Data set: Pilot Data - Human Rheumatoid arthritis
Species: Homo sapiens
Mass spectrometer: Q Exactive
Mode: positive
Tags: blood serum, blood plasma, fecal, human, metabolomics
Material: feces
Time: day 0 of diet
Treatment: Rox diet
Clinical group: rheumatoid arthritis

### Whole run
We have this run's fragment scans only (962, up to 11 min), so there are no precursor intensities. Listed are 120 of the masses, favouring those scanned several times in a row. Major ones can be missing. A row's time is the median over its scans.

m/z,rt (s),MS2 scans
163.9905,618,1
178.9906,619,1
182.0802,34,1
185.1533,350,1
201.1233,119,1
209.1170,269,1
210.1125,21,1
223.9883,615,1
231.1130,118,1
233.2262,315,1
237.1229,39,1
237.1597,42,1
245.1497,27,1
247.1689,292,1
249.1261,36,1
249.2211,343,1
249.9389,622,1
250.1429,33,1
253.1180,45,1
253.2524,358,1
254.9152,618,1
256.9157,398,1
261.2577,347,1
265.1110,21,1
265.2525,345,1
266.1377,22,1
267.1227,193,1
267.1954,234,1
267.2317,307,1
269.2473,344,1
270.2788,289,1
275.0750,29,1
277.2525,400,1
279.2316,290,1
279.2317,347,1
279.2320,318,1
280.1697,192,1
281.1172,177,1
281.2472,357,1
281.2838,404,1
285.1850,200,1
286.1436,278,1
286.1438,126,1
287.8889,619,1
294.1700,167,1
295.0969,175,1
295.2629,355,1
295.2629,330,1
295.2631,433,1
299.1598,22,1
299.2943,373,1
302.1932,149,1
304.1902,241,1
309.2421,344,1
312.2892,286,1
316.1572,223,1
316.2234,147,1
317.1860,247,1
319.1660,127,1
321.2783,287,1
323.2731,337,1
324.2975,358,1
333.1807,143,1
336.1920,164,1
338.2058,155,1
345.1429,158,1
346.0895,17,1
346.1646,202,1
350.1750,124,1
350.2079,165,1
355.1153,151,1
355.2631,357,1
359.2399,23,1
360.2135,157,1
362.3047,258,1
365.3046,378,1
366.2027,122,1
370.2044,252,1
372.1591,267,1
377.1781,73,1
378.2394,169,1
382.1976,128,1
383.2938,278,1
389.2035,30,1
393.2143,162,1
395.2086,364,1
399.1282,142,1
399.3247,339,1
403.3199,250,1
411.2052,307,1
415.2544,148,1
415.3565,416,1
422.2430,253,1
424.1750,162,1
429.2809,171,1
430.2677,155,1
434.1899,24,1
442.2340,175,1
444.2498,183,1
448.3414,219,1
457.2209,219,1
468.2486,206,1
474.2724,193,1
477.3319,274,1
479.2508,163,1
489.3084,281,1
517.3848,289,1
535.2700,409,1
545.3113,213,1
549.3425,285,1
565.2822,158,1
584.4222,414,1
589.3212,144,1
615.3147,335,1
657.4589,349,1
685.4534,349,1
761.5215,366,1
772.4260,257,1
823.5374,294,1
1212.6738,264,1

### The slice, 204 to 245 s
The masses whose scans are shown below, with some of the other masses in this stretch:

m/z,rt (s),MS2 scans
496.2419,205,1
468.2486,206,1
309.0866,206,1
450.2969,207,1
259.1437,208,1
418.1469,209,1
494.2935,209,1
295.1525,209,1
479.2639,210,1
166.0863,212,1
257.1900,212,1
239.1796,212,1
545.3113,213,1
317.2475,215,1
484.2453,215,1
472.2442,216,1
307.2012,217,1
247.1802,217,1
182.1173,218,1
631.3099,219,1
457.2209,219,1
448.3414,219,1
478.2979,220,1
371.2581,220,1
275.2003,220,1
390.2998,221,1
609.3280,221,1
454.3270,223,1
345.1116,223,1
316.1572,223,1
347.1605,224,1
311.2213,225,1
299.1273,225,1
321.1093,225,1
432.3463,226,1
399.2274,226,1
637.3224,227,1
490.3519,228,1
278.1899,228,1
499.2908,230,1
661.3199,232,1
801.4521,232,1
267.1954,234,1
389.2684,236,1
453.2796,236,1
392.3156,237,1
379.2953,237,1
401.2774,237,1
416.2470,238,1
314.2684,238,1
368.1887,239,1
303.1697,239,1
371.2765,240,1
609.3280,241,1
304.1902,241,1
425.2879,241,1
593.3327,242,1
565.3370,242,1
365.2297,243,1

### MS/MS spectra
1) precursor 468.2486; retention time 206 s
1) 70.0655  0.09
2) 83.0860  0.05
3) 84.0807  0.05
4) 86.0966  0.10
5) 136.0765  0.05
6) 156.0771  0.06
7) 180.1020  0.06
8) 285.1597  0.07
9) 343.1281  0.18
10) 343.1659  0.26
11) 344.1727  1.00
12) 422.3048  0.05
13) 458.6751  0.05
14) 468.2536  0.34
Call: Tentative composition C26H34N3O5+. A better scan would help confirm this. Estimated probability 0.71.
Peak formulas, by exact mass:
- 468.2536 = precursor
- 344.1727 = C19H24N2O4+•
- 343.1659 = C19H23N2O4+
- 343.1281 = C18H19N2O5+
- 285.1597 = C17H21N2O2+
- 180.1020 = C10H14NO2+
- 156.0771 = C6H10N3O2+
- 136.0765 = C8H10NO+
- 86.0966 = C5H12N+
- 84.0807 = C5H10N+
- 83.0860 = C6H11+
- 70.0655 = C4H8N+

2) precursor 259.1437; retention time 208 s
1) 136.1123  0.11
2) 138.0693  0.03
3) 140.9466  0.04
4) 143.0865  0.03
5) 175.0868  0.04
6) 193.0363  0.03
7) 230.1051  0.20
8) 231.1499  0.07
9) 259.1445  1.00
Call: Tentative composition C15H19N2O2+. Estimated probability 0.50.
Peak formulas, by exact mass:
- 259.1445 = precursor
- 231.1499 = C14H19N2O+ (loss of CO)
- 230.1051 = C13H14N2O2+•
- 175.0868 = C10H11N2O+ (loss of C5H8O)
- 143.0865 = C11H11+
- 136.1123 = C9H14N+
Chance of each structure for C15H18N2O2 [M+H]+:
- N-[4-(diethylamino)phenyl]-2-furancarboxamide, CCN(CC)c1ccc(NC(=O)c2ccco2)cc1: 0.17
- none of these: 0.83

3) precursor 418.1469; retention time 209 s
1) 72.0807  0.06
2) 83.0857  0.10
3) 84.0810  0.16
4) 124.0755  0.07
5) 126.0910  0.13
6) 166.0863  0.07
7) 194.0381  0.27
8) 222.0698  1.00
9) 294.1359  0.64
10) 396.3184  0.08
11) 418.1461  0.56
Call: Low-mass fragments fit 126.0910 C7H12NO+, 124.0755 C7H10NO+, 84.0810 C5H10N+, 83.0857 C6H11+, 72.0807 C4H10N+. Commonly read as 84.0810 (lysine or pipecolate immonium), though other structures fit. Formula: undetermined. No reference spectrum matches.

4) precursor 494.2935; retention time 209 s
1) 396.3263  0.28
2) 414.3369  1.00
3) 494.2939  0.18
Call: Tentative composition C27H44NO5S+. Estimated probability 0.82.
Peak formulas, by exact mass:
- 494.2939 = precursor
- 414.3369 = C27H44NO2+ (loss of SO3)
- 396.3263 = C27H42NO+ (loss of H2O4S)

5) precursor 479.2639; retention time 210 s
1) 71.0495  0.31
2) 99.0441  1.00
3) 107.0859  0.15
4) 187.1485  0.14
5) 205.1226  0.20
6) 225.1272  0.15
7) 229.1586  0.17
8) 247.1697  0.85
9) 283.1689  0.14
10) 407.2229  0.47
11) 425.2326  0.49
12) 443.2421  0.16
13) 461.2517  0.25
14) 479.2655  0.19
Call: Ion formula C26H39O8+; adduct and structure open. Estimated probability 0.99.
Peak formulas, by exact mass:
- 479.2655 = precursor
- 443.2421 = C26H35O6+ (loss of 2 H2O)
- 425.2326 = C26H33O5+ (loss of 3 H2O)
- 407.2229 = C26H31O4+
- 283.1689 = C19H23O2+
- 247.1697 = C16H23O2+
- 229.1586 = C16H21O+
- 225.1272 = C16H17O+
- 205.1226 = C13H17O2+
- 187.1485 = C14H19+
- 107.0859 = C8H11+
- 99.0441 = C5H7O2+
- 71.0495 = C4H7O+

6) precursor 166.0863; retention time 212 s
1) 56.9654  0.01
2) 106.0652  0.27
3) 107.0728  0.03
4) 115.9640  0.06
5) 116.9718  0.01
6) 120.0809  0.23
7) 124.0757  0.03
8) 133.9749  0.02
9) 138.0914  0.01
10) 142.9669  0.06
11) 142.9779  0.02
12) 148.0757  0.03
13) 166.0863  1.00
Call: Ion formula C9H12NO2+; adduct and structure open. May be an in-source fragment. Estimated probability 1.00.
Peak formulas, by exact mass:
- 166.0863 = precursor
- 148.0757 = C9H10NO+ (loss of H2O)
- 138.0914 = C8H12NO+ (loss of CO)
- 124.0757 = C7H10NO+ (loss of C2H2O)
- 120.0809 = C8H10N+ (loss of CH2O2)
- 107.0728 = C7H9N+•
- 106.0652 = C7H8N+ (loss of C2H4O2)

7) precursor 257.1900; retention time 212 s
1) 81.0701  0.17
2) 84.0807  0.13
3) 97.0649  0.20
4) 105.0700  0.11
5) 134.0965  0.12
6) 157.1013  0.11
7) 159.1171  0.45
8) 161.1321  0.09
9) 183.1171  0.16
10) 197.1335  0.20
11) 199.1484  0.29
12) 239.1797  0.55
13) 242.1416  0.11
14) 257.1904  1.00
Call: Mass differences fit H2O to 239.1797. Low-mass fragments fit 161.1321 C12H17+, 159.1171 C12H15+, 157.1013 C12H13+, 105.0700 C8H9+, 97.0649 C6H9O+, 81.0701 C6H9+. Formula: undetermined. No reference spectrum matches.

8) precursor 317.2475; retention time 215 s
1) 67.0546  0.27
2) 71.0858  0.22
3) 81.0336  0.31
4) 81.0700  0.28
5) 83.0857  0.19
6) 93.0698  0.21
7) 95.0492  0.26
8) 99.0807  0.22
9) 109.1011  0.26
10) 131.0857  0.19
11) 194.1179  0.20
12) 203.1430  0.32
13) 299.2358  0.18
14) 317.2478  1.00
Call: Ion formula C21H33O2+; adduct and structure open. Estimated probability 0.99.
Peak formulas, by exact mass:
- 317.2478 = precursor
- 203.1430 = C14H19O+
- 131.0857 = C10H11+
- 109.1011 = C8H13+
- 99.0807 = C6H11O+
- 95.0492 = C6H7O+
- 93.0698 = C7H9+
- 83.0857 = C6H11+
- 81.0700 = C6H9+
- 81.0336 = C5H5O+
- 71.0858 = C5H11+
- 67.0546 = C5H7+

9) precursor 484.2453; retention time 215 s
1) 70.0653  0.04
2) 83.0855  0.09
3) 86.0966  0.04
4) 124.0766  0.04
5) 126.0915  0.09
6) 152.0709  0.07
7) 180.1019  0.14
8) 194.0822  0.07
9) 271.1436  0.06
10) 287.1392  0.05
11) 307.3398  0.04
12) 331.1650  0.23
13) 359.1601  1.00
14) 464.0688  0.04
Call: Ion formula C26H34N3O6+; adduct and structure open. Estimated probability 0.98.
Peak formulas, by exact mass:
- 359.1601 = C19H23N2O5+
- 331.1650 = C18H23N2O4+
- 287.1392 = C16H19N2O3+
- 271.1436 = C16H19N2O2+
- 180.1019 = C10H14NO2+
- 152.0709 = C8H10NO2+
- 126.0915 = C7H12NO+
- 83.0855 = C6H11+
- 70.0653 = C4H8N+

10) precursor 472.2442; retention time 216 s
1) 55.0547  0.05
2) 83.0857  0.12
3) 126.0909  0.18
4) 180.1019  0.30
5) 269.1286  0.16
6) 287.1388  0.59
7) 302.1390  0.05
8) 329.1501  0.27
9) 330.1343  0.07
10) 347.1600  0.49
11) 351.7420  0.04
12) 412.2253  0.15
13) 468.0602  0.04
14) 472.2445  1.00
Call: C25H34N3O6+; most likely C25H33N3O6 as [M+H]+. No structure assigned. Estimated probability 0.89.
Peak formulas, by exact mass:
- 472.2445 = precursor
- 347.1600 = C18H23N2O5+
- 330.1343 = C18H20NO5+
- 329.1501 = C18H21N2O4+
- 302.1390 = C17H20NO4+
- 287.1388 = C16H19N2O3+
- 269.1286 = C16H17N2O2+
- 180.1019 = C10H14NO2+
- 126.0909 = C7H12NO+
- 83.0857 = C6H11+
- 55.0547 = C4H7+

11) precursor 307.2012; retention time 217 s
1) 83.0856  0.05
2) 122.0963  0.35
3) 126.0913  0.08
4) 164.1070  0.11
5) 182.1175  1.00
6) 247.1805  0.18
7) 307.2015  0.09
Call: Tentative composition C17H27N2O3+. Estimated probability 0.51.
Peak formulas, by exact mass:
- 307.2015 = precursor
- 247.1805 = C15H23N2O+ (loss of C2H4O2)
- 182.1175 = C10H16NO2+
- 164.1070 = C10H14NO+
- 126.0913 = C7H12NO+
- 122.0963 = C8H12N+
- 83.0856 = C6H11+

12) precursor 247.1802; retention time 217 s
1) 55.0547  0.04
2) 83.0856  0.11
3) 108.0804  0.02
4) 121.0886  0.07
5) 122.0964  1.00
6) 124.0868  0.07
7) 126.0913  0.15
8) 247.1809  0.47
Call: Ion formula C15H23N2O+; adduct and structure open. Estimated probability 0.98.
Peak formulas, by exact mass:
- 247.1809 = precursor
- 126.0913 = C7H12NO+
- 122.0964 = C8H12N+
- 83.0856 = C6H11+
- 55.0547 = C4H7+

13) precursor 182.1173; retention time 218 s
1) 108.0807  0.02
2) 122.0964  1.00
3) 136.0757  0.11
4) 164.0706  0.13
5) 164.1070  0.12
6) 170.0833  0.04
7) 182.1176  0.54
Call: Ion formula C10H16NO2+; adduct and structure open. Estimated probability 1.00.
Peak formulas, by exact mass:
- 182.1176 = precursor
- 164.1070 = C10H14NO+ (loss of H2O)
- 136.0757 = C8H10NO+ (loss of C2H6O)
- 122.0964 = C8H12N+ (loss of C2H4O2)

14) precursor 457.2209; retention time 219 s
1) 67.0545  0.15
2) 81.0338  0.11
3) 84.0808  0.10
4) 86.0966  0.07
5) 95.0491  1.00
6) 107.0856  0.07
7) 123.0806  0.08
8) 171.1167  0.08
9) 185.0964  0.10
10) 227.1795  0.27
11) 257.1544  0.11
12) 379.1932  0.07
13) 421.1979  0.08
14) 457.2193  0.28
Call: Low-mass fragments fit 171.1167 C13H15+, 123.0806 C8H11O+, 107.0856 C8H11+, 95.0491 C6H7O+, 86.0966 C5H12N+, 84.0808 C5H10N+, 81.0338 C5H5O+, 67.0545 C5H7+. Formula: undetermined. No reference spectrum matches.

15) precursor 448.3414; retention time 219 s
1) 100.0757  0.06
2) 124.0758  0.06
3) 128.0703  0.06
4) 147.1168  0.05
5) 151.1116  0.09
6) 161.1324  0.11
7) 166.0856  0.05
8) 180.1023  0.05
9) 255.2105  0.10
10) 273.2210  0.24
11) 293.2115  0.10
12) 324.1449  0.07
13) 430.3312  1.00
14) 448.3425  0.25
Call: Ion formula C27H46NO4+; adduct and structure open. Estimated probability 1.00. Class: Steroids and steroid derivatives.
Peak formulas, by exact mass:
- 448.3425 = precursor
- 430.3312 = C27H44NO3+ (loss of H2O)
- 293.2115 = C18H29O3+
- 273.2210 = C19H29O+
- 255.2105 = C19H27+
- 180.1023 = C10H14NO2+
- 166.0856 = C9H12NO2+
- 161.1324 = C12H17+
- 151.1116 = C10H15O+
- 147.1168 = C11H15+
- 128.0703 = C6H10NO2+
- 124.0758 = C7H10NO+
- 100.0757 = C5H10NO+

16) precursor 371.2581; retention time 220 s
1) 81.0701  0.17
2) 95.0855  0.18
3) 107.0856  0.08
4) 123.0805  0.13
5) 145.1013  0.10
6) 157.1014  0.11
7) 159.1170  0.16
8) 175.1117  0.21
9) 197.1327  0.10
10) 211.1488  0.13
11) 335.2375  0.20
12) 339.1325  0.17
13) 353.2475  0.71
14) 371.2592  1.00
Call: Level 3: related to the [M+H-H2O]+ ion of Gitoxigenin, CC12CCC(O)CC1CCC1C2CCC2(C)C(C3=CC(=O)OC3)C(O)CC12O, with +CH2 -O (-1.9793 Da). Ion formula C24H35O3+. The scaffold is a hypothesis.
Peak formulas, by exact mass:
- 371.2592 = precursor
- 353.2475 = C24H33O2+ (loss of H2O)
- 335.2375 = C24H31O+ (loss of 2 H2O)
- 211.1488 = C16H19+
- 197.1327 = C15H17+
- 175.1117 = C12H15O+
- 159.1170 = C12H15+
- 157.1014 = C12H13+
- 145.1013 = C11H13+
- 123.0805 = C8H11O+
- 107.0856 = C8H11+
- 95.0855 = C7H11+
- 81.0701 = C6H9+

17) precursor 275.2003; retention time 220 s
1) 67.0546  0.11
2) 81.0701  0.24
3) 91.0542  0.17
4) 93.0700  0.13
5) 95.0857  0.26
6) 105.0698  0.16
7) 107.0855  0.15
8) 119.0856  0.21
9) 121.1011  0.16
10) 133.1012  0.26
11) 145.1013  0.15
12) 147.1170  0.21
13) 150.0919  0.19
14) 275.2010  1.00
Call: Precursor ion composition C18H27O2+; no structure assigned.
Peak formulas, by exact mass:
- 275.2010 = precursor
- 147.1170 = C11H15+
- 145.1013 = C11H13+
- 133.1012 = C10H13+
- 121.1011 = C9H13+
- 119.0856 = C9H11+
- 107.0855 = C8H11+
- 105.0698 = C8H9+
- 95.0857 = C7H11+
- 93.0700 = C7H9+
- 91.0542 = C7H7+
- 81.0701 = C6H9+
- 67.0546 = C5H7+

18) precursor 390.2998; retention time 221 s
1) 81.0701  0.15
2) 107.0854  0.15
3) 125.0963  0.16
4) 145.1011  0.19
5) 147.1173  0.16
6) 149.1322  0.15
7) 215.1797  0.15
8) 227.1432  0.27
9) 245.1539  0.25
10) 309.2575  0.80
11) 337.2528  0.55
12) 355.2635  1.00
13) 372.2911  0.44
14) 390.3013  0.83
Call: Ion formula C24H40NO3+; adduct and structure open. Estimated probability 0.98.
Peak formulas, by exact mass:
- 390.3013 = precursor
- 372.2911 = C24H38NO2+ (loss of H2O)
- 355.2635 = C24H35O2+ (loss of H2O + NH3)
- 337.2528 = C24H33O+ (loss of 2 H2O + NH3)
- 309.2575 = C23H33+
- 245.1539 = C16H21O2+
- 215.1797 = C16H23+
- 149.1322 = C11H17+
- 147.1173 = C11H15+
- 145.1011 = C11H13+
- 125.0963 = C8H13O+
- 107.0854 = C8H11+
- 81.0701 = C6H9+

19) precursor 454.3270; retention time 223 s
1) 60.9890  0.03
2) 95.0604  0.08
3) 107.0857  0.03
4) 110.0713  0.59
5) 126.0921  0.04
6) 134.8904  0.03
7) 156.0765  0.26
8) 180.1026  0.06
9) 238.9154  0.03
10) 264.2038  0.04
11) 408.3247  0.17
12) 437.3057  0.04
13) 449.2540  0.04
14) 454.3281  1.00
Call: C24H44N3O5+; most likely C24H43N3O5 as [M+H]+. No structure assigned. Estimated probability 0.70.
Peak formulas, by exact mass:
- 454.3281 = precursor
- 180.1026 = C10H14NO2+
- 156.0765 = C6H10N3O2+
- 126.0921 = C7H12NO+
- 110.0713 = C5H8N3+
- 107.0857 = C8H11+
- 95.0604 = C5H7N2+

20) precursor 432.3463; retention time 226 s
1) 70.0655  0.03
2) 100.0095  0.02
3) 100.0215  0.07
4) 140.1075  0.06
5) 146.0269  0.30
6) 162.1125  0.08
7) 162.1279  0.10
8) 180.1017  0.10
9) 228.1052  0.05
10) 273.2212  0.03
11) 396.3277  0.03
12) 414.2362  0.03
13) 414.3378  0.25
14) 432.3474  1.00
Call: C27H46NO3+; most likely C27H45NO3 as [M+H]+. No structure assigned. Estimated probability 0.92. Class: Steroids and steroid derivatives.
Peak formulas, by exact mass:
- 432.3474 = precursor
- 414.3378 = C27H44NO2+ (loss of H2O)
- 273.2212 = C19H29O+
- 180.1017 = C10H14NO2+
- 162.1279 = C11H16N+
- 162.1125 = C7H16NO3+
- 140.1075 = C8H14NO+
- 70.0655 = C4H8N+
Chance of each structure for C27H45NO3 [M+H]+:
- CC1CNC2C(C)C3C(CC4C5CCC6CC(O)CCC6(C)C5CCC43C)OC2(O)C1: 0.06
- Peimine, CC1CCC2N(C1)CC1C3CC4C(CC(O)C5CC(O)CCC54C)C3CCC1C2(C)O: 0.06
- none of these: 0.88

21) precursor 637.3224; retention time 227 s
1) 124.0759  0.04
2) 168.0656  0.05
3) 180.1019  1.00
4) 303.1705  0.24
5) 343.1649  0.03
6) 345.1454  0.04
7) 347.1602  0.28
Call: Ranked ion formulas (unconfirmed): C34H45N4O8+, score 0.12. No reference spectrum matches.

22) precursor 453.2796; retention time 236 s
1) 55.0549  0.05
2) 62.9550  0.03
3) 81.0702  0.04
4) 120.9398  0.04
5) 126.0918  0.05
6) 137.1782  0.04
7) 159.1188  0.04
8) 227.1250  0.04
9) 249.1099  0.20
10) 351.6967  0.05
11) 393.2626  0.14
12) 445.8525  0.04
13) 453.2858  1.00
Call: Low-mass fragments fit 126.0918 C7H12NO+, 81.0702 C6H9+. Formula: undetermined. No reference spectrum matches.

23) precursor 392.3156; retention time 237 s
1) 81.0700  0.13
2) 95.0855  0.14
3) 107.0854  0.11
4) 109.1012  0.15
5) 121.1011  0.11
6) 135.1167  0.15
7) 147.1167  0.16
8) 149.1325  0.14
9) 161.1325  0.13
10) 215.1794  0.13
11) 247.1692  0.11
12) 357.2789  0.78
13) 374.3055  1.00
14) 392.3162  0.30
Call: [M+H]+ of C24H41NO3; a weak lead is CC(CCC(=O)O)C1CCC2C3C(O)CC4CC(N)CCC4(C)C3CCC12C or something close to it. Estimated probability 0.51. Class: Steroids and steroid derivatives.
Peak formulas, by exact mass:
- 392.3162 = precursor
- 374.3055 = C24H40NO2+ (loss of H2O)
- 357.2789 = C24H37O2+ (loss of H2O + NH3)
- 247.1692 = C16H23O2+
- 215.1794 = C16H23+
- 161.1325 = C12H17+
- 149.1325 = C11H17+
- 147.1167 = C11H15+
- 135.1167 = C10H15+
- 121.1011 = C9H13+
- 109.1012 = C8H13+
- 107.0854 = C8H11+
- 95.0855 = C7H11+
- 81.0700 = C6H9+
Chance of each structure for C24H41NO3 [M+H]+:
- CC(CCC(=O)O)C1CCC2C3C(O)CC4CC(N)CCC4(C)C3CCC12C: 0.12
- CC(CCC(=O)O)C1CCC2C3CCC4CC(N)CCC4(C)C3CC(O)C12C: 0.08
- none of these: 0.80

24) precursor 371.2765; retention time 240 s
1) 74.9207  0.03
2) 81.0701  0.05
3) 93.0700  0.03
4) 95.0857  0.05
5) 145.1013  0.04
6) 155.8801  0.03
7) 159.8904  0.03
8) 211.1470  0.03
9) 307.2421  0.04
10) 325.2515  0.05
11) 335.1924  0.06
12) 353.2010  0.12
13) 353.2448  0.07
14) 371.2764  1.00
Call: Low-mass fragments fit 145.1013 C11H13+, 95.0857 C7H11+, 93.0700 C7H9+, 81.0701 C6H9+. Formula: undetermined. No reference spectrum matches.

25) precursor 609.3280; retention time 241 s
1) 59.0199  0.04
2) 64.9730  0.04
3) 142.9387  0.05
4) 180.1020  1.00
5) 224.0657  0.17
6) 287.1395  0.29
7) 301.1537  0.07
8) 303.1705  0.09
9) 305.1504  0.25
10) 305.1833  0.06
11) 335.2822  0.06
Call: C33H45N4O7+; most likely C33H44N4O7 as [M+H]+. No structure assigned. Estimated probability 0.70. Class: Tetrapyrroles and derivatives.
Peak formulas, by exact mass:
- 305.1504 = C16H21N2O4+
- 303.1705 = C17H23N2O3+
- 301.1537 = C17H21N2O3+
- 287.1395 = C16H19N2O3+
- 224.0657 = C9H10N3O4+
- 180.1020 = C10H14NO2+
Chance of each structure for C33H44N4O7 [M+H]+:
- CCC1=C(C)C(Cc2[nH]c(Cc3[nH]c(CC4NC(=O)C(C)=C4CCO)c(C)c3CCC(=O)O)c(CCC(=O)O)c2C)NC1=O: 0.13
- none of these: 0.87

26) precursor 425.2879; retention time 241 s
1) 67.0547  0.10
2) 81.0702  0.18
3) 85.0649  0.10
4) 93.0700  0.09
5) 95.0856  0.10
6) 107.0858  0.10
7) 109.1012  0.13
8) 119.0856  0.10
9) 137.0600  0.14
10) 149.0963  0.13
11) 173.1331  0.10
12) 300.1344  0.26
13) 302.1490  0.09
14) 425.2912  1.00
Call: Low-mass fragments fit 173.1331 C13H17+, 149.0963 C10H13O+, 137.0600 C8H9O2+, 119.0856 C9H11+, 109.1012 C8H13+, 107.0858 C8H11+, 95.0856 C7H11+, 93.0700 C7H9+, 85.0649 C5H9O+, 81.0702 C6H9+, 67.0547 C5H7+. Formula: undetermined. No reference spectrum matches.

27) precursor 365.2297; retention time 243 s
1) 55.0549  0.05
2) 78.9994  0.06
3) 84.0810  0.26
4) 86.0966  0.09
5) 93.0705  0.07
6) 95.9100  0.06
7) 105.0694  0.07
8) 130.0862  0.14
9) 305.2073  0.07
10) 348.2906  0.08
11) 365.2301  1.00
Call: Low-mass fragments fit 130.0862 C6H12NO2+, 105.0694 C8H9+, 93.0705 C7H9+, 86.0966 C5H12N+, 84.0810 C5H10N+. Commonly read as 86.0966 (leucine or isoleucine immonium), 84.0810 (lysine or pipecolate immonium), though other structures fit. Formula: undetermined. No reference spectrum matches.

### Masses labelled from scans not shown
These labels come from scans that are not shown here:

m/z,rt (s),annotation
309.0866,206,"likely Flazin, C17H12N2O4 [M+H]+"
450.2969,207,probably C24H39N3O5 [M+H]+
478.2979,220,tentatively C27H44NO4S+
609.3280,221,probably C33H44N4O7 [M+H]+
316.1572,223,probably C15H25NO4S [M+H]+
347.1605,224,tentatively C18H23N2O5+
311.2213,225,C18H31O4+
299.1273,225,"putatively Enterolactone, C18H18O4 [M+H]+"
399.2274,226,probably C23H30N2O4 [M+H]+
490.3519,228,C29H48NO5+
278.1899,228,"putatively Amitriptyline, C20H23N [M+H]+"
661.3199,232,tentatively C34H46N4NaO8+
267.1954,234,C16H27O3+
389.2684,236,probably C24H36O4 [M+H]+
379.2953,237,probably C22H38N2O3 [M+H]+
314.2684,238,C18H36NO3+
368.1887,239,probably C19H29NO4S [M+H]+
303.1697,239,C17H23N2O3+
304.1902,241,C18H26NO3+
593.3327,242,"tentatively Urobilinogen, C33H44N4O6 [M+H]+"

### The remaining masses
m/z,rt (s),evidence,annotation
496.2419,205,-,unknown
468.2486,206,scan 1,tentatively C26H34N3O5+
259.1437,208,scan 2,tentatively C15H19N2O2+
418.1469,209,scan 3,unknown
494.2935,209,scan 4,tentatively C27H44NO5S+
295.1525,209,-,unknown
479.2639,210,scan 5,C26H39O8+
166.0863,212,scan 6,C9H12NO2+
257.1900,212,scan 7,unknown
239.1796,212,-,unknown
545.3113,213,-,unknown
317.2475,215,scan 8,C21H33O2+
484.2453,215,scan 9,C26H34N3O6+
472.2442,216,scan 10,probably C25H33N3O6 [M+H]+
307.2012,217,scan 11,tentatively C17H27N2O3+
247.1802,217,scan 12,C15H23N2O+
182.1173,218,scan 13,C10H16NO2+
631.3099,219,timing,probably [M+Na]+ of the molecule that gives 609.3280 (C33H44N4O7)
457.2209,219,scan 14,unknown
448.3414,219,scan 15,C27H46NO4+
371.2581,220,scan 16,C24H35O3+
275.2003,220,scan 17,C18H27O2+
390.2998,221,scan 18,C24H40NO3+
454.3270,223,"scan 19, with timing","probably C24H43N3O5 [M+H]+, though it may just be [M+Na]+ of the molecule that gives 432.3463 (C27H45NO3)"
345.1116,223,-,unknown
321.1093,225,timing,probably [M+Na]+ of the molecule that gives 299.1273 (putatively Enterolactone)
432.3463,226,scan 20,probably C27H45NO3 [M+H]+
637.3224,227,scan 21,unknown
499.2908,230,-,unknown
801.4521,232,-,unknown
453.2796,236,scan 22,unknown
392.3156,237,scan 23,"tentatively CC(CCC(=O)O)C1CCC2C3C(O)CC4CC(N)CCC4(C)C3CCC12C or an isomer, C24H41NO3 [M+H]+"
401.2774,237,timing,probably [M+Na]+ of the molecule that gives 379.2953 (C22H38N2O3)
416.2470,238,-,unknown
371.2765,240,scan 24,unknown
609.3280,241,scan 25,probably C33H44N4O7 [M+H]+
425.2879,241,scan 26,unknown
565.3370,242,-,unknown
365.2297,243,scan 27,unknown

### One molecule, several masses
- At 221 s, 2 masses probably come from one molecule, C33H44N4O7: 609.3280 [M+H]+ and 631.3099 [M+Na]+.
- At 225 s, 2 masses probably come from one molecule, putatively Enterolactone (C18H18O4): 299.1273 [M+H]+ and 321.1093 [M+Na]+.
- At 237 s, 2 masses probably come from one molecule, C22H38N2O3: 379.2953 [M+H]+ and 401.2774 [M+Na]+.